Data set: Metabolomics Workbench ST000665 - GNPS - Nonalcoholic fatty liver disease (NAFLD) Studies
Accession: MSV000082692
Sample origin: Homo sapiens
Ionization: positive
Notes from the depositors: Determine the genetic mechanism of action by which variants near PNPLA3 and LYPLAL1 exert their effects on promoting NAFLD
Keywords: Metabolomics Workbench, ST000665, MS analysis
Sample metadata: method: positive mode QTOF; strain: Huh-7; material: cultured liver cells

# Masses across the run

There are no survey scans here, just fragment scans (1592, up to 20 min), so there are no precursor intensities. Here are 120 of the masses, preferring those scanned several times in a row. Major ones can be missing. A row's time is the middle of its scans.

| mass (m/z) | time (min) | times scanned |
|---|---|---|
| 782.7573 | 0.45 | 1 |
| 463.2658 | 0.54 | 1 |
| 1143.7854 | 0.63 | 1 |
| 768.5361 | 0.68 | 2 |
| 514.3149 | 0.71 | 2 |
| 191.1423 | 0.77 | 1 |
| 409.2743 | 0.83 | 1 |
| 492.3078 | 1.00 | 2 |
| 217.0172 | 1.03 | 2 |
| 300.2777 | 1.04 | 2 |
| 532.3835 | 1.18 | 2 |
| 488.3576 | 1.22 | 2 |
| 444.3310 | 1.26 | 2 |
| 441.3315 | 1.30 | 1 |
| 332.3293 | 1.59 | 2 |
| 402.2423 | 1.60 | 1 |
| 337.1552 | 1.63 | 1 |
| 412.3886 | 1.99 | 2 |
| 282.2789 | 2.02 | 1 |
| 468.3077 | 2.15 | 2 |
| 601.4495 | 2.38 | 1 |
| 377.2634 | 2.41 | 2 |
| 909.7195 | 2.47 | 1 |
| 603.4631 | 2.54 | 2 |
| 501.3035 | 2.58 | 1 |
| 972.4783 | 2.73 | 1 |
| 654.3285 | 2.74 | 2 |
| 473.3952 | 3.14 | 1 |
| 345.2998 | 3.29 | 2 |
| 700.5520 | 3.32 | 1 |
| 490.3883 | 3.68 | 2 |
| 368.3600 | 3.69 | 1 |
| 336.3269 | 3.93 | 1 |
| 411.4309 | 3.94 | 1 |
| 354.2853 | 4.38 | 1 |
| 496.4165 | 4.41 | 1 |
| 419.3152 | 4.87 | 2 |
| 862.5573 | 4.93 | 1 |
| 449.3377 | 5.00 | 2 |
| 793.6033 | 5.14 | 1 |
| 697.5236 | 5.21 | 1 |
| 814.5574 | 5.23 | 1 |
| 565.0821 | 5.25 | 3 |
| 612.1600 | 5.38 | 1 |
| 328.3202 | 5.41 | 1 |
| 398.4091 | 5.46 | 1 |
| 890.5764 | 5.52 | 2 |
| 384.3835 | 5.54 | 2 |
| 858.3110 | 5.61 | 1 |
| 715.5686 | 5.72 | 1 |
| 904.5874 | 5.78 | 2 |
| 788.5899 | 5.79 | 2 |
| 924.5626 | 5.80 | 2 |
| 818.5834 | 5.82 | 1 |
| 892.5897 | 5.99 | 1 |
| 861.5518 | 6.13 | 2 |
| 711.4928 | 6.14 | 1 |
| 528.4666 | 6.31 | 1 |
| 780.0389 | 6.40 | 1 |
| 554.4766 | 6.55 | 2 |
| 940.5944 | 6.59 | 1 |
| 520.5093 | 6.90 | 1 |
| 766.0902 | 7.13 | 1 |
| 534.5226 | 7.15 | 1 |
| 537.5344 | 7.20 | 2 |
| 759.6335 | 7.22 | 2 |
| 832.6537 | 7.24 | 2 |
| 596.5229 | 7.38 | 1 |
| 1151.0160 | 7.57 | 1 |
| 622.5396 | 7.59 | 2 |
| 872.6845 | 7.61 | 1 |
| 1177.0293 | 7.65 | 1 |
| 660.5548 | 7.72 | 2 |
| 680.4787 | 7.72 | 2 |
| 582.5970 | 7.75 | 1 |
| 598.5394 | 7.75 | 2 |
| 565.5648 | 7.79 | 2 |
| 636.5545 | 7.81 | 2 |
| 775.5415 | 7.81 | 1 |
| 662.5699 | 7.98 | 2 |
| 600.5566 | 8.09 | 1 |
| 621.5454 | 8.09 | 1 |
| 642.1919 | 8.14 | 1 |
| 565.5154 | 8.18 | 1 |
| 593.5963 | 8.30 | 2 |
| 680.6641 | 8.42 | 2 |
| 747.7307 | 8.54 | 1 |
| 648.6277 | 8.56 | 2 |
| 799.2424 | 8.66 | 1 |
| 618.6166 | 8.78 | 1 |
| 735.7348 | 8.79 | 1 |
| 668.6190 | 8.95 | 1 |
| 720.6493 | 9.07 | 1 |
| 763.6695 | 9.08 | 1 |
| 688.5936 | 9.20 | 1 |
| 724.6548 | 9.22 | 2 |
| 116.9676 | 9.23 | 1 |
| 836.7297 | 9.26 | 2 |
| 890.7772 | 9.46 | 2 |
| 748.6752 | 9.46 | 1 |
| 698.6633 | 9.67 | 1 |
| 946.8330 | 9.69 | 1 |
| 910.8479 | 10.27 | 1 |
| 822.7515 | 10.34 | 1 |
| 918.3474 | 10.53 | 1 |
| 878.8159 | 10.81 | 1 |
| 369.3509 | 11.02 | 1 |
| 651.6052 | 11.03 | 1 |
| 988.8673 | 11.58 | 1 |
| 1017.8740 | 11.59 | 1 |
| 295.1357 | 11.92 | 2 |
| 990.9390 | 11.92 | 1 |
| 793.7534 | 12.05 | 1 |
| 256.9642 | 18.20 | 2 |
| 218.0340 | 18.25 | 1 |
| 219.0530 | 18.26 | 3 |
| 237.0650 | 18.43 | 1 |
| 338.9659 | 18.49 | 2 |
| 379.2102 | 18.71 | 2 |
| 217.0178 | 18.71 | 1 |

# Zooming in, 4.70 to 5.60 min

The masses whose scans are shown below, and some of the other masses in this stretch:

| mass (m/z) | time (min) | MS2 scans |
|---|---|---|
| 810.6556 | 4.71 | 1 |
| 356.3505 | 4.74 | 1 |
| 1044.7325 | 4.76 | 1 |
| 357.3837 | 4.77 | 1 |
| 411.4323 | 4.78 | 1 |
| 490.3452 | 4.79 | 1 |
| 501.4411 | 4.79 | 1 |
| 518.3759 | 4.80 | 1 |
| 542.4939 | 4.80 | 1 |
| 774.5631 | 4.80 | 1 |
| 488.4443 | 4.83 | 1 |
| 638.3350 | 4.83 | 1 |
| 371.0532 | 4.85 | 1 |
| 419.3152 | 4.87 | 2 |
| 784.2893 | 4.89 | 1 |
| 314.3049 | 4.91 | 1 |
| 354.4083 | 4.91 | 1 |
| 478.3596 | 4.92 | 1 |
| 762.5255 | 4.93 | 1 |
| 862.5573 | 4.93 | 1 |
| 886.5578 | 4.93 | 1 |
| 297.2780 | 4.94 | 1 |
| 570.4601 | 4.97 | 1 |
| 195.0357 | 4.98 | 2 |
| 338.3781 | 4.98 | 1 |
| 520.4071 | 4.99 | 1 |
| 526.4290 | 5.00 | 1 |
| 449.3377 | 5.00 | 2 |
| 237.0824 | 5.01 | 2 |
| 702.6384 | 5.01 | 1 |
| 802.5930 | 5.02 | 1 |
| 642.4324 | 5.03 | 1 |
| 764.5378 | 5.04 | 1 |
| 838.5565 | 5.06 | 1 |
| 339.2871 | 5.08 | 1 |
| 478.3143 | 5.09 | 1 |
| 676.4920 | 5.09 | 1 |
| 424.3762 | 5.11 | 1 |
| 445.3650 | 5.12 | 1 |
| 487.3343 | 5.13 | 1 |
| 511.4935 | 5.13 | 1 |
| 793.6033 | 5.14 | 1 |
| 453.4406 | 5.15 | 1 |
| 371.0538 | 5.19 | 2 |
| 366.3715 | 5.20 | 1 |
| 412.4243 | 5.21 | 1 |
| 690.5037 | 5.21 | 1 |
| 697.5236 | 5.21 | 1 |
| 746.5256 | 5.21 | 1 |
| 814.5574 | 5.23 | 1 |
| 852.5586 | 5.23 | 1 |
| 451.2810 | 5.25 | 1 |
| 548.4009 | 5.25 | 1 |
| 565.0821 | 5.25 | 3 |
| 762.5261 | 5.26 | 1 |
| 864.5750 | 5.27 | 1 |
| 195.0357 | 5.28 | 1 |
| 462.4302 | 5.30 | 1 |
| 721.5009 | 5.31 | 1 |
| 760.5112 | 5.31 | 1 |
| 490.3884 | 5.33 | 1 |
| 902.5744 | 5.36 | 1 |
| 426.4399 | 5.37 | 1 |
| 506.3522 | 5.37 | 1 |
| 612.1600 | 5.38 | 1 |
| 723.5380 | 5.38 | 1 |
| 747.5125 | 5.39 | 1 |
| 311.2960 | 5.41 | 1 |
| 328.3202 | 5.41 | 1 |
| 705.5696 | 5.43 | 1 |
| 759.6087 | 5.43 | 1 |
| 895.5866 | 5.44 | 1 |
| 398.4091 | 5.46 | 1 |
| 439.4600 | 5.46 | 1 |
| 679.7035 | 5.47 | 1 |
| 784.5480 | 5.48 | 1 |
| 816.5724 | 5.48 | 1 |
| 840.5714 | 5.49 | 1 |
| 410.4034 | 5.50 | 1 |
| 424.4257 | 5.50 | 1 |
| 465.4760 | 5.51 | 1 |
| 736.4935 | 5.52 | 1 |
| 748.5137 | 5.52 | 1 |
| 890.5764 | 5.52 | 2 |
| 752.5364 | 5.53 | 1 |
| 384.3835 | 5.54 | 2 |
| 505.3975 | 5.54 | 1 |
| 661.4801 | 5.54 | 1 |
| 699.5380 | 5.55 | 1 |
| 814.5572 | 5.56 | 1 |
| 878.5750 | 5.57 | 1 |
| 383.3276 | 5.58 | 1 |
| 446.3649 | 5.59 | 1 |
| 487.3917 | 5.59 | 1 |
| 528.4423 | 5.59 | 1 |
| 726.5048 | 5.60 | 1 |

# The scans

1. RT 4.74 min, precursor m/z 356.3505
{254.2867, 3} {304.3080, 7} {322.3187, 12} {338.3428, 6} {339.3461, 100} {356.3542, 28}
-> Tentative composition C22H46NO2+. Much of the strong signal is not assigned to this ion.

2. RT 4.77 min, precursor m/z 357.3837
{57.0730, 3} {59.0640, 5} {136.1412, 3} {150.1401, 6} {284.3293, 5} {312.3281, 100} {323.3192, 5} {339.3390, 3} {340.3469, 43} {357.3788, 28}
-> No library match. Ranked ion formulas (unconfirmed): C22H49N2O+, score 0.38. Losses from the precursor: C2H7N to 312.3281.

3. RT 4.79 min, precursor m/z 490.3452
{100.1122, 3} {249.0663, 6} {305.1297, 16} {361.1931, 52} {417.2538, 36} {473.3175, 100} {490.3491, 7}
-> Tentative composition C29H49NO3P+.
Annotated peaks: 249.0663 = C13H14O3P+ | 305.1297 = C17H22O3P+ | 361.1931 = C21H30O3P+ | 417.2538 = C25H38O3P+ loss of C4H11N | 473.3175 = C29H46O3P+ loss of NH3 | 490.3491 = C29H49NO3P+ precursor

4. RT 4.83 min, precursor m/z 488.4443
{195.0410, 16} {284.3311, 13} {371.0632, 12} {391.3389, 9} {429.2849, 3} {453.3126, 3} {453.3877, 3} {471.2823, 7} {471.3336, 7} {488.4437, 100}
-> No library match. No formula scored well.

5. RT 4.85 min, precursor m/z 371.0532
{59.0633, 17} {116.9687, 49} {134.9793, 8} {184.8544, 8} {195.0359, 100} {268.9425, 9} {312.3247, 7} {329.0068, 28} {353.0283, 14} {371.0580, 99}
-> Likely metal adduct ion.

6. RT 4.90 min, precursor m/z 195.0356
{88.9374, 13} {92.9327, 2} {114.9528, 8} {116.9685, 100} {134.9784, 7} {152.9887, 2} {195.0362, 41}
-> Likely inorganic or metal-containing ion.

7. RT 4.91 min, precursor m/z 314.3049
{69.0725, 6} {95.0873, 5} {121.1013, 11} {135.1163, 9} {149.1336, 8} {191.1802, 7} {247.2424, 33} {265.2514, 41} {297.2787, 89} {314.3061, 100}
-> Likely the lipid FA 18:1 methyl ester (C19H36O2, [M+NH4]+).
Annotated peaks: 121.1013 = C9H13+ | 135.1163 = C10H15+ | 149.1336 = C11H17+ | 247.2424 = C18H31+ | 265.2514 = C18H33O+ | 297.2787 = C19H37O2+ loss of NH3 | 314.3061 = C19H40NO2+ precursor

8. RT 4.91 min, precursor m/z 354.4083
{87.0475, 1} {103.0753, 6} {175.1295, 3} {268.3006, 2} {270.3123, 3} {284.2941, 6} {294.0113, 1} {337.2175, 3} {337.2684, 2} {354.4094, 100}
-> Tentative composition C24H52N+.

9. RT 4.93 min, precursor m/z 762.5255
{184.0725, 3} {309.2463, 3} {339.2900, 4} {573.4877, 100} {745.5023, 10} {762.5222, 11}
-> Fragments are those of a phosphatidylglycerol (or its isomer BMP). Mass fits PG 34:3, C40H73O10P, as [M+NH4]+. Sum composition; the individual chains are not resolved.
Annotated peaks: 339.2900 = C21H39O3+ | 573.4877 = C37H65O4+ | 745.5023 = C40H74O10P+ loss of NH3 | 762.5222 = C40H77NO10P+ precursor

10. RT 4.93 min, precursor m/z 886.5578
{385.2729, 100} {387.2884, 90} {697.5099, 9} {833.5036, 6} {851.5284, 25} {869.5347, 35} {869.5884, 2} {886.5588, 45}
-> C50H81NO10P+; most likely C50H77O10P as [M+NH4]+. No structure assigned. Class: Glycerophospholipids.
Annotated peaks: 387.2884 = C25H39O3+ | 851.5284 = C50H76O9P+ loss of H2O + NH3 | 869.5347 = C50H78O10P+ loss of NH3 | 886.5588 = C50H81NO10P+ precursor

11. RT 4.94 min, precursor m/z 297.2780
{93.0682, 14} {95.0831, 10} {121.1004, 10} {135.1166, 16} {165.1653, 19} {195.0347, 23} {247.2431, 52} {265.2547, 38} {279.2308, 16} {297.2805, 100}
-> Elutes with scan 7, and together they fit one molecule, C19H36O2, as [M+NH4]+ there and [M+H]+ here. So this ion is probably C19H37O2+.

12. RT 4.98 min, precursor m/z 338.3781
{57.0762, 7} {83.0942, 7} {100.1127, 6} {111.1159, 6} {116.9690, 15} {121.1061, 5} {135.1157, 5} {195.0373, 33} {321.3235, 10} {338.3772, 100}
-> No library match. No formula scored well. Fragments with one fitting formula: 111.1159 C8H15+, 100.1127 C6H14N+.

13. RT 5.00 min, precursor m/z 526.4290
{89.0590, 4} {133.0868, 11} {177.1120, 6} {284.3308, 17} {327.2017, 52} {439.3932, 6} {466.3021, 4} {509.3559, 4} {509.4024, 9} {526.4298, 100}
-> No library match. No formula scored well. Losses from the precursor: NH3 to 509.4024. Fragments with one fitting formula: 133.0868 C6H13O3+, 89.0590 C4H9O2+. Commonly read as 133.0868 (polyethylene glycol unit), though other structures fit.

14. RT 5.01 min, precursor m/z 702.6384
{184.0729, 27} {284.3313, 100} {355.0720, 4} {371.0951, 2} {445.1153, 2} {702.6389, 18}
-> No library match. Ranked ion formulas (unconfirmed): C45H84NO4+, score 0.60.

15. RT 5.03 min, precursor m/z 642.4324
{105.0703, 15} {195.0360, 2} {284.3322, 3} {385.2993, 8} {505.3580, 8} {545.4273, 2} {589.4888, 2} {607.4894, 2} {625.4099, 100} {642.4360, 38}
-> Tentative composition C38H60NO7+.
Annotated peaks: 105.0703 = C8H9+ | 625.4099 = C38H57O7+ loss of NH3 | 642.4360 = C38H60NO7+ precursor
Structure candidates for C38H56O7 [M+NH4]+, most likely first: CCCCCCCCCCCCCCCC(=O)OCC(O)C1OC(c2ccc(C)cc2)OC2COC(c3ccc(C)cc3)OC21 (in silico), p=0.10 | something else, p=0.90

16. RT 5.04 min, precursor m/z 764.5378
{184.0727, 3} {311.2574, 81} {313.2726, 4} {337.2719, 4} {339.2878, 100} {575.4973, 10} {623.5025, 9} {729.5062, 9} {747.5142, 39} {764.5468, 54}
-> Tentative composition C40H79NO10P+.
Annotated peaks: 311.2574 = C19H35O3+ | 313.2726 = C19H37O3+ | 337.2719 = C21H37O3+ | 339.2878 = C21H39O3+ | 623.5025 = C34H72O7P+ | 729.5062 = C40H74O9P+ loss of H2O + NH3 | 747.5142 = C40H76O10P+ loss of NH3 | 764.5468 = C40H79NO10P+ precursor

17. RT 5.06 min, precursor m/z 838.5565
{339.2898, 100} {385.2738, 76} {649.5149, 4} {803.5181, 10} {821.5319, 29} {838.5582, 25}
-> Tentative composition C46H81NO10P+.
Annotated peaks: 339.2898 = C21H39O3+ | 803.5181 = C46H76O9P+ loss of H2O + NH3 | 821.5319 = C46H78O10P+ loss of NH3 | 838.5582 = C46H81NO10P+ precursor

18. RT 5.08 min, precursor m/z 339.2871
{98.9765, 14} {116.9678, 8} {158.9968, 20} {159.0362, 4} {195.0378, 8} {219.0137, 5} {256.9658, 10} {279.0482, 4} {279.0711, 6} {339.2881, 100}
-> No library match. No formula scored well.

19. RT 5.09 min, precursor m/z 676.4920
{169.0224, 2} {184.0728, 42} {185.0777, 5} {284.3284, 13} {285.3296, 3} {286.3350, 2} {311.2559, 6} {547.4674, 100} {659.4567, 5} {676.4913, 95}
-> Lipid PC 28:1 (C36H70NO8P, [M+H]+); chains and positions are not fixed.
Annotated peaks: 184.0728 = C5H15NO4P+ | 676.4913 = C36H71NO8P+ precursor

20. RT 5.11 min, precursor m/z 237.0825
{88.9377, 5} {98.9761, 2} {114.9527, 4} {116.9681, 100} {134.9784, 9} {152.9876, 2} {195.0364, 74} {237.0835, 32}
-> Likely inorganic or metal-containing ion.

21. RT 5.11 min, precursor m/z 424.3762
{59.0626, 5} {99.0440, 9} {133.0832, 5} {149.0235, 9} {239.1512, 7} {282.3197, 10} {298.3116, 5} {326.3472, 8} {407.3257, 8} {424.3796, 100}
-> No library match. No formula scored well.

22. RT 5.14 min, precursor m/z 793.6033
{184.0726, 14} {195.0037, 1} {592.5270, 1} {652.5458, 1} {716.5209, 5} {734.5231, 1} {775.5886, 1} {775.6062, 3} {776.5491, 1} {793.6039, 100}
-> Tentative composition C42H86N2O9P+.
Annotated peaks: 184.0726 = C5H15NO4P+ | 592.5270 = C37H70NO4+ | 652.5458 = C39H75NO4P+ | 716.5209 = C39H75NO8P+ | 793.6039 = C42H86N2O9P+ precursor

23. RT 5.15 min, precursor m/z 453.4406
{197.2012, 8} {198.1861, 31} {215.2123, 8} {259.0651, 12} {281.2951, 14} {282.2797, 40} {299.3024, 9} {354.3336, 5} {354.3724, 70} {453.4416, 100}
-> C28H57N2O2+; most likely C28H56N2O2 as [M+H]+. No structure assigned. A better scan would help confirm this.
Annotated peaks: 197.2012 = C12H25N2+ | 198.1861 = C12H24NO+ | 215.2123 = C12H27N2O+ | 281.2951 = C18H37N2+ | 282.2797 = C18H36NO+ | 354.3724 = C23H48NO+ loss of C5H9NO | 453.4416 = C28H57N2O2+ precursor
Structure candidates for C28H56N2O2 [M+H]+, most likely first: CCCCCCCCCCCCCCCC(=O)NCCNC(=O)CCCCCCCCC (in silico), p=0.17 | something else, p=0.83

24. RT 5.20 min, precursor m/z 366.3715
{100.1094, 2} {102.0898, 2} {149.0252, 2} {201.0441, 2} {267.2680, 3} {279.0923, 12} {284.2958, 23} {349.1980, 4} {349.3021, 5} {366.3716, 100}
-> C24H48NO+; most likely C24H47NO as [M+H]+. No structure assigned.
Annotated peaks: 267.2680 = C18H35O+ loss of C6H13N | 284.2958 = C18H38NO+ loss of C6H10 | 366.3716 = C24H48NO+ precursor

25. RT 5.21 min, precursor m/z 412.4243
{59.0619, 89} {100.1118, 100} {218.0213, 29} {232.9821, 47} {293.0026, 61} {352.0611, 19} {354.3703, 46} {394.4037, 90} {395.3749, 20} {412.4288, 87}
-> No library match. No formula scored well. Fragments with one fitting formula: 100.1118 C6H14N+.

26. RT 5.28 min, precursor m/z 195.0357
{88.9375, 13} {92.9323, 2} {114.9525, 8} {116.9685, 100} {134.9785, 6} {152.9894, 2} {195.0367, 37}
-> Likely inorganic or metal-containing ion.

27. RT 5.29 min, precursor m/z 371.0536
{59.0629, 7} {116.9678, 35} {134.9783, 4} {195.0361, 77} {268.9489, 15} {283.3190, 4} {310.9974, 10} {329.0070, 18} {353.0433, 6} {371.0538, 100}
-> Likely metal adduct ion.

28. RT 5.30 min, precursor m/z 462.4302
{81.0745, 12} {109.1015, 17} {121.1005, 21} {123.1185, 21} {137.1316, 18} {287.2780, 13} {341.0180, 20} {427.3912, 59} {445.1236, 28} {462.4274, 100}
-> Tentative composition C30H56NO2+.

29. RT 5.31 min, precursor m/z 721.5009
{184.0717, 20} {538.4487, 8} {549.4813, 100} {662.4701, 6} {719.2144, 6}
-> C38H74O10P+; most likely C38H73O10P as [M+H]+. No structure assigned. Class: Glycerophospholipids.

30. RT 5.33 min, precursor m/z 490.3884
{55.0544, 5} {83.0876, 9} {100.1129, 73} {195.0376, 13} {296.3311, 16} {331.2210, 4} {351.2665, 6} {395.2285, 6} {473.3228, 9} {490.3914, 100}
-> Tentative composition C30H52NO4+. A better scan would help confirm this.
Annotated peaks: 55.0544 = C4H7+ | 100.1129 = C6H14N+ | 296.3311 = C20H42N+ | 490.3914 = C30H52NO4+ precursor

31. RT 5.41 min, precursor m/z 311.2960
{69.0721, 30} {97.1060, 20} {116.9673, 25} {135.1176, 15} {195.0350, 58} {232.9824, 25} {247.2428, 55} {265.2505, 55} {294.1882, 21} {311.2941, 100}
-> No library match. No formula scored well.

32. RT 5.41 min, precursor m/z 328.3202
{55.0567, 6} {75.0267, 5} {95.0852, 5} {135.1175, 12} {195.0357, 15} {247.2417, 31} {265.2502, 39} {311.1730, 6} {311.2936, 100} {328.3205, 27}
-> Tentative composition C20H42NO2+. Another ion of the same compound would help confirm this.
Annotated peaks: 95.0852 = C7H11+ | 135.1175 = C10H15+ | 247.2417 = C18H31+ | 311.2936 = C20H39O2+ loss of NH3 | 328.3205 = C20H42NO2+ precursor

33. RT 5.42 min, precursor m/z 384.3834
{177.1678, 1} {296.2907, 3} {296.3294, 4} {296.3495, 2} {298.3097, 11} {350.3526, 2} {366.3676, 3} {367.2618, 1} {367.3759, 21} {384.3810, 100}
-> Tentative composition C24H50NO2+.

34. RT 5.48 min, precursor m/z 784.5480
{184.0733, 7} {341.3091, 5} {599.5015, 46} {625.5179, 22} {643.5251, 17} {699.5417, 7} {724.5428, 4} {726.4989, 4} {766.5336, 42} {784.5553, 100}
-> Tentative composition C43H79NO9P+.
Annotated peaks: 184.0733 = C5H15NO4P+ | 341.3091 = C24H39N+• | 599.5015 = C39H67O4+ | 643.5251 = C41H72O3P+ | 766.5336 = C43H77NO8P+ loss of H2O | 784.5553 = C43H79NO9P+ precursor

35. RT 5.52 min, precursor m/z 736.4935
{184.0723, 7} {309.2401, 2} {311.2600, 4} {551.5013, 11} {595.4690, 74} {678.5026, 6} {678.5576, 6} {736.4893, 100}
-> The ion is C41H71NO8P+.

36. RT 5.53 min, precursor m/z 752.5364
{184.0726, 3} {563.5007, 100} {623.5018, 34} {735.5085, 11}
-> C39H79NO10P+; most likely C39H75O10P as [M+NH4]+. No structure assigned. Class: Glycerophospholipids.
Annotated peaks: 563.5007 = C36H67O4+ | 623.5018 = C34H72O7P+

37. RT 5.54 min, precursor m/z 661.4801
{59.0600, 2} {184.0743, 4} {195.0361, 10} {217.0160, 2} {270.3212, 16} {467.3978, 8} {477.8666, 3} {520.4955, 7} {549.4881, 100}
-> C36H70O8P+; most likely C36H69O8P as [M+H]+. No structure assigned. Class: Glycerophospholipids.
Annotated peaks: 549.4881 = C35H65O4+
Structure candidates for C36H69O8P [M+H]+, most likely first: CCCCCCCCC=CCCCCCCCC(=O)OC(COC(=O)CCCCCCCCCCCCC)COP(=O)(O)OC, p=0.17 | CCCCC=CCCCCCCCCCC(=O)OC(COC(=O)CCCCCCCCCCCCCCC)COP(=O)(O)OC, p=0.09 | CCCCCCCCC=CCCCCCCCCCC(=O)OC(COC(=O)CCCCCCCCCCC)COP(=O)(O)OC, p=0.08 | CCCCCCCC=CCCCCCCCC(=O)OC(COC(=O)CCCCCCCCCCCCCC)COP(=O)(O)OC, p=0.08 | CCCCCCCCCC=CCCCCCCCC(=O)OC(COC(=O)CCCCCCCCCCCC)COP(=O)(O)OC, p=0.07 | something else, p=0.51

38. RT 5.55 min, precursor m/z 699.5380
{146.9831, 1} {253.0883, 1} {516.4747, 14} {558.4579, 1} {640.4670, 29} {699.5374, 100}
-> C37H77N2NaO6P+; most likely C37H77N2O6P as [M+Na]+. No structure assigned.
Annotated peaks: 640.4670 = C34H68NNaO6P+ loss of C3H9N | 699.5374 = C37H77N2NaO6P+ precursor

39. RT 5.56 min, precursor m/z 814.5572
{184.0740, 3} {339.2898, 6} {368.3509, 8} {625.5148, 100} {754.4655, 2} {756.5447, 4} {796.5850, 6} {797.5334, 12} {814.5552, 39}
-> Lipid: PG 38:5 (C44H77O10P, [M+NH4]+).
Annotated peaks: 339.2898 = C21H39O3+ | 368.3509 = C23H46NO2+ | 797.5334 = C44H78O10P+ loss of NH3 | 814.5552 = C44H81NO10P+ precursor

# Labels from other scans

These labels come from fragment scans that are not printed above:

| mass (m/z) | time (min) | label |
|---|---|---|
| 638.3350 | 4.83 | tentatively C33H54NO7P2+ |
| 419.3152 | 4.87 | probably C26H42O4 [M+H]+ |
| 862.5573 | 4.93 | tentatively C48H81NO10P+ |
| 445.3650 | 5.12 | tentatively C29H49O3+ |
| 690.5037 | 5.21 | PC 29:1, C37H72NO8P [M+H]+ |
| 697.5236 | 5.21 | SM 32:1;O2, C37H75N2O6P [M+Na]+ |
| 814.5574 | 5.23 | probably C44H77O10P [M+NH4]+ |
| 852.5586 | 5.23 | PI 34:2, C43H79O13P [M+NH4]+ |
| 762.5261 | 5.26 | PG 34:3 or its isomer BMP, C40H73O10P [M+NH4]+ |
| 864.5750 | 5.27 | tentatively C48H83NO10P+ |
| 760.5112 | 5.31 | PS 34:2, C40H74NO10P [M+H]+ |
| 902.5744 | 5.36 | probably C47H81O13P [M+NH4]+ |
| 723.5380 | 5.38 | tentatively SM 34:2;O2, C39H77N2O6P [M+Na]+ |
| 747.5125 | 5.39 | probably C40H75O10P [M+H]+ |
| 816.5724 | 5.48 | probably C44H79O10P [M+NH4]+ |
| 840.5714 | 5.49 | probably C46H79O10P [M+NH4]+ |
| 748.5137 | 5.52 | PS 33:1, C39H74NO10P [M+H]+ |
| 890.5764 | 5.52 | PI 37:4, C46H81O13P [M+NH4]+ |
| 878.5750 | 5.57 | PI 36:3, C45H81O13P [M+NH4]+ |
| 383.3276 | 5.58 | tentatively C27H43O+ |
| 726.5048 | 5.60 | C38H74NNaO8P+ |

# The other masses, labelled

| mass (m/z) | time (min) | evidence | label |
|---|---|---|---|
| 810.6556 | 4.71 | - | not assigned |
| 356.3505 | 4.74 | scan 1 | tentatively C22H46NO2+ (the spectrum may be mixed) |
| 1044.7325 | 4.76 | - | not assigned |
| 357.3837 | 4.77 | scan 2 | not assigned |
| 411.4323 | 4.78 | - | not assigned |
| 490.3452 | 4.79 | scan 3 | tentatively C29H49NO3P+ |
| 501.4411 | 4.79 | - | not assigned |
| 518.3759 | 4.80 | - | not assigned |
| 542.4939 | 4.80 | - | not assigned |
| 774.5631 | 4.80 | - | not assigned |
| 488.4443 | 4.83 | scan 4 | not assigned |
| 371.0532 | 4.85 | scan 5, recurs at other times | probably a metal adduct ion (perhaps background, or a peak's tail) |
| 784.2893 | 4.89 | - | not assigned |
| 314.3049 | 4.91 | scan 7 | likely FA 18:1 methyl ester, C19H36O2 [M+NH4]+ |
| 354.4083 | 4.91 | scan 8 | tentatively C24H52N+ |
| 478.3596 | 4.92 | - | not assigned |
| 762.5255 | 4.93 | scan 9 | PG 34:3 or its isomer BMP, C40H73O10P [M+NH4]+ |
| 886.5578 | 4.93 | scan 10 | probably C50H77O10P [M+NH4]+ |
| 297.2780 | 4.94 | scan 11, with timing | probably [M+H]+ of the molecule that gives 314.3049 (likely FA 18:1 methyl ester) |
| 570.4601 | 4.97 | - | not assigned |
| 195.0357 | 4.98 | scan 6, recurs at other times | probably an inorganic or metal-containing ion (perhaps background, or a peak's tail) |
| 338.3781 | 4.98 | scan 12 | not assigned |
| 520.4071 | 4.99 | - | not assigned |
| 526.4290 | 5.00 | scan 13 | not assigned |
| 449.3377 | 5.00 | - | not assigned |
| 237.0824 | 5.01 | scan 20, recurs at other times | probably an inorganic or metal-containing ion (perhaps background, or a peak's tail) |
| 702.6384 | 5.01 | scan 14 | not assigned |
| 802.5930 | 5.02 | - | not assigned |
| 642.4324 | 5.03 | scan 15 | tentatively C38H60NO7+ |
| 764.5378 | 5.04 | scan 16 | tentatively C40H79NO10P+ |
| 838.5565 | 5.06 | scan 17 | tentatively C46H81NO10P+ |
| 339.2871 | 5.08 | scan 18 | not assigned |
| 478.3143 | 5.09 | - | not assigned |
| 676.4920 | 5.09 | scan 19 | PC 28:1, C36H70NO8P [M+H]+ |
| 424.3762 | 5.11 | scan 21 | not assigned |
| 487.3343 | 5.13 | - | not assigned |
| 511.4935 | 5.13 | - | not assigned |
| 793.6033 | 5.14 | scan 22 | tentatively C42H86N2O9P+ |
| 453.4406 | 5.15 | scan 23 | probably C28H56N2O2 [M+H]+ |
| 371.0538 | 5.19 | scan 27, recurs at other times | probably a metal adduct ion (perhaps background, or a peak's tail) |
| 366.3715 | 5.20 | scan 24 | probably C24H47NO [M+H]+ |
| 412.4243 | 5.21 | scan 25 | not assigned |
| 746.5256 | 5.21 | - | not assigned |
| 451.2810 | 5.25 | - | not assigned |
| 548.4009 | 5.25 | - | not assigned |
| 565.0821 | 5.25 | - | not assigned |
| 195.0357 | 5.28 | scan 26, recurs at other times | probably an inorganic or metal-containing ion (perhaps background, or a peak's tail) |
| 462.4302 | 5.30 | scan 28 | tentatively C30H56NO2+ |
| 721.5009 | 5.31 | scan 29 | probably C38H73O10P [M+H]+ |
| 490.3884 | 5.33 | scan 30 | tentatively C30H52NO4+ |
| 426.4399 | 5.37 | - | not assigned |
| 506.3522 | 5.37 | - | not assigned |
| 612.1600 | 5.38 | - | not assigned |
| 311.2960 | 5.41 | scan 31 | not assigned |
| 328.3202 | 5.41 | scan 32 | tentatively C20H42NO2+ |
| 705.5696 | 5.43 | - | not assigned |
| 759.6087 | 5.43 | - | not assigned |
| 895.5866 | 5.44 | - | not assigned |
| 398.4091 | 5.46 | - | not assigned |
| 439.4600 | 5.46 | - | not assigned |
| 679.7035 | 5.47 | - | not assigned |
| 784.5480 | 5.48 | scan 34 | tentatively C43H79NO9P+ |
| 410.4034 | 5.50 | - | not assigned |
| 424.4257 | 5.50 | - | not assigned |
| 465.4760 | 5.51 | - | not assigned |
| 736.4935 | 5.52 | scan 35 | probably C41H71NO8P+ |
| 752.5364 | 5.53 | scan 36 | probably C39H75O10P [M+NH4]+ |
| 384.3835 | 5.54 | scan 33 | tentatively C24H50NO2+ |
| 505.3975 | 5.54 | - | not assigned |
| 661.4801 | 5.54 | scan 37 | probably C36H69O8P [M+H]+ |
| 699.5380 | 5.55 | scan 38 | probably C37H77N2O6P [M+Na]+ |
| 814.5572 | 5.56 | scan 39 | PG 38:5 or its isomer BMP, C44H77O10P [M+NH4]+ |
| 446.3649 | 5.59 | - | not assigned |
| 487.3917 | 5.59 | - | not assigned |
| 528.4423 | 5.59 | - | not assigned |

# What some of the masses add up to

- At 4.91 min, 2 masses probably come from one molecule, likely FA 18:1 methyl ester (C19H36O2): 314.3049 [M+NH4]+ and 297.2780 [M+H]+.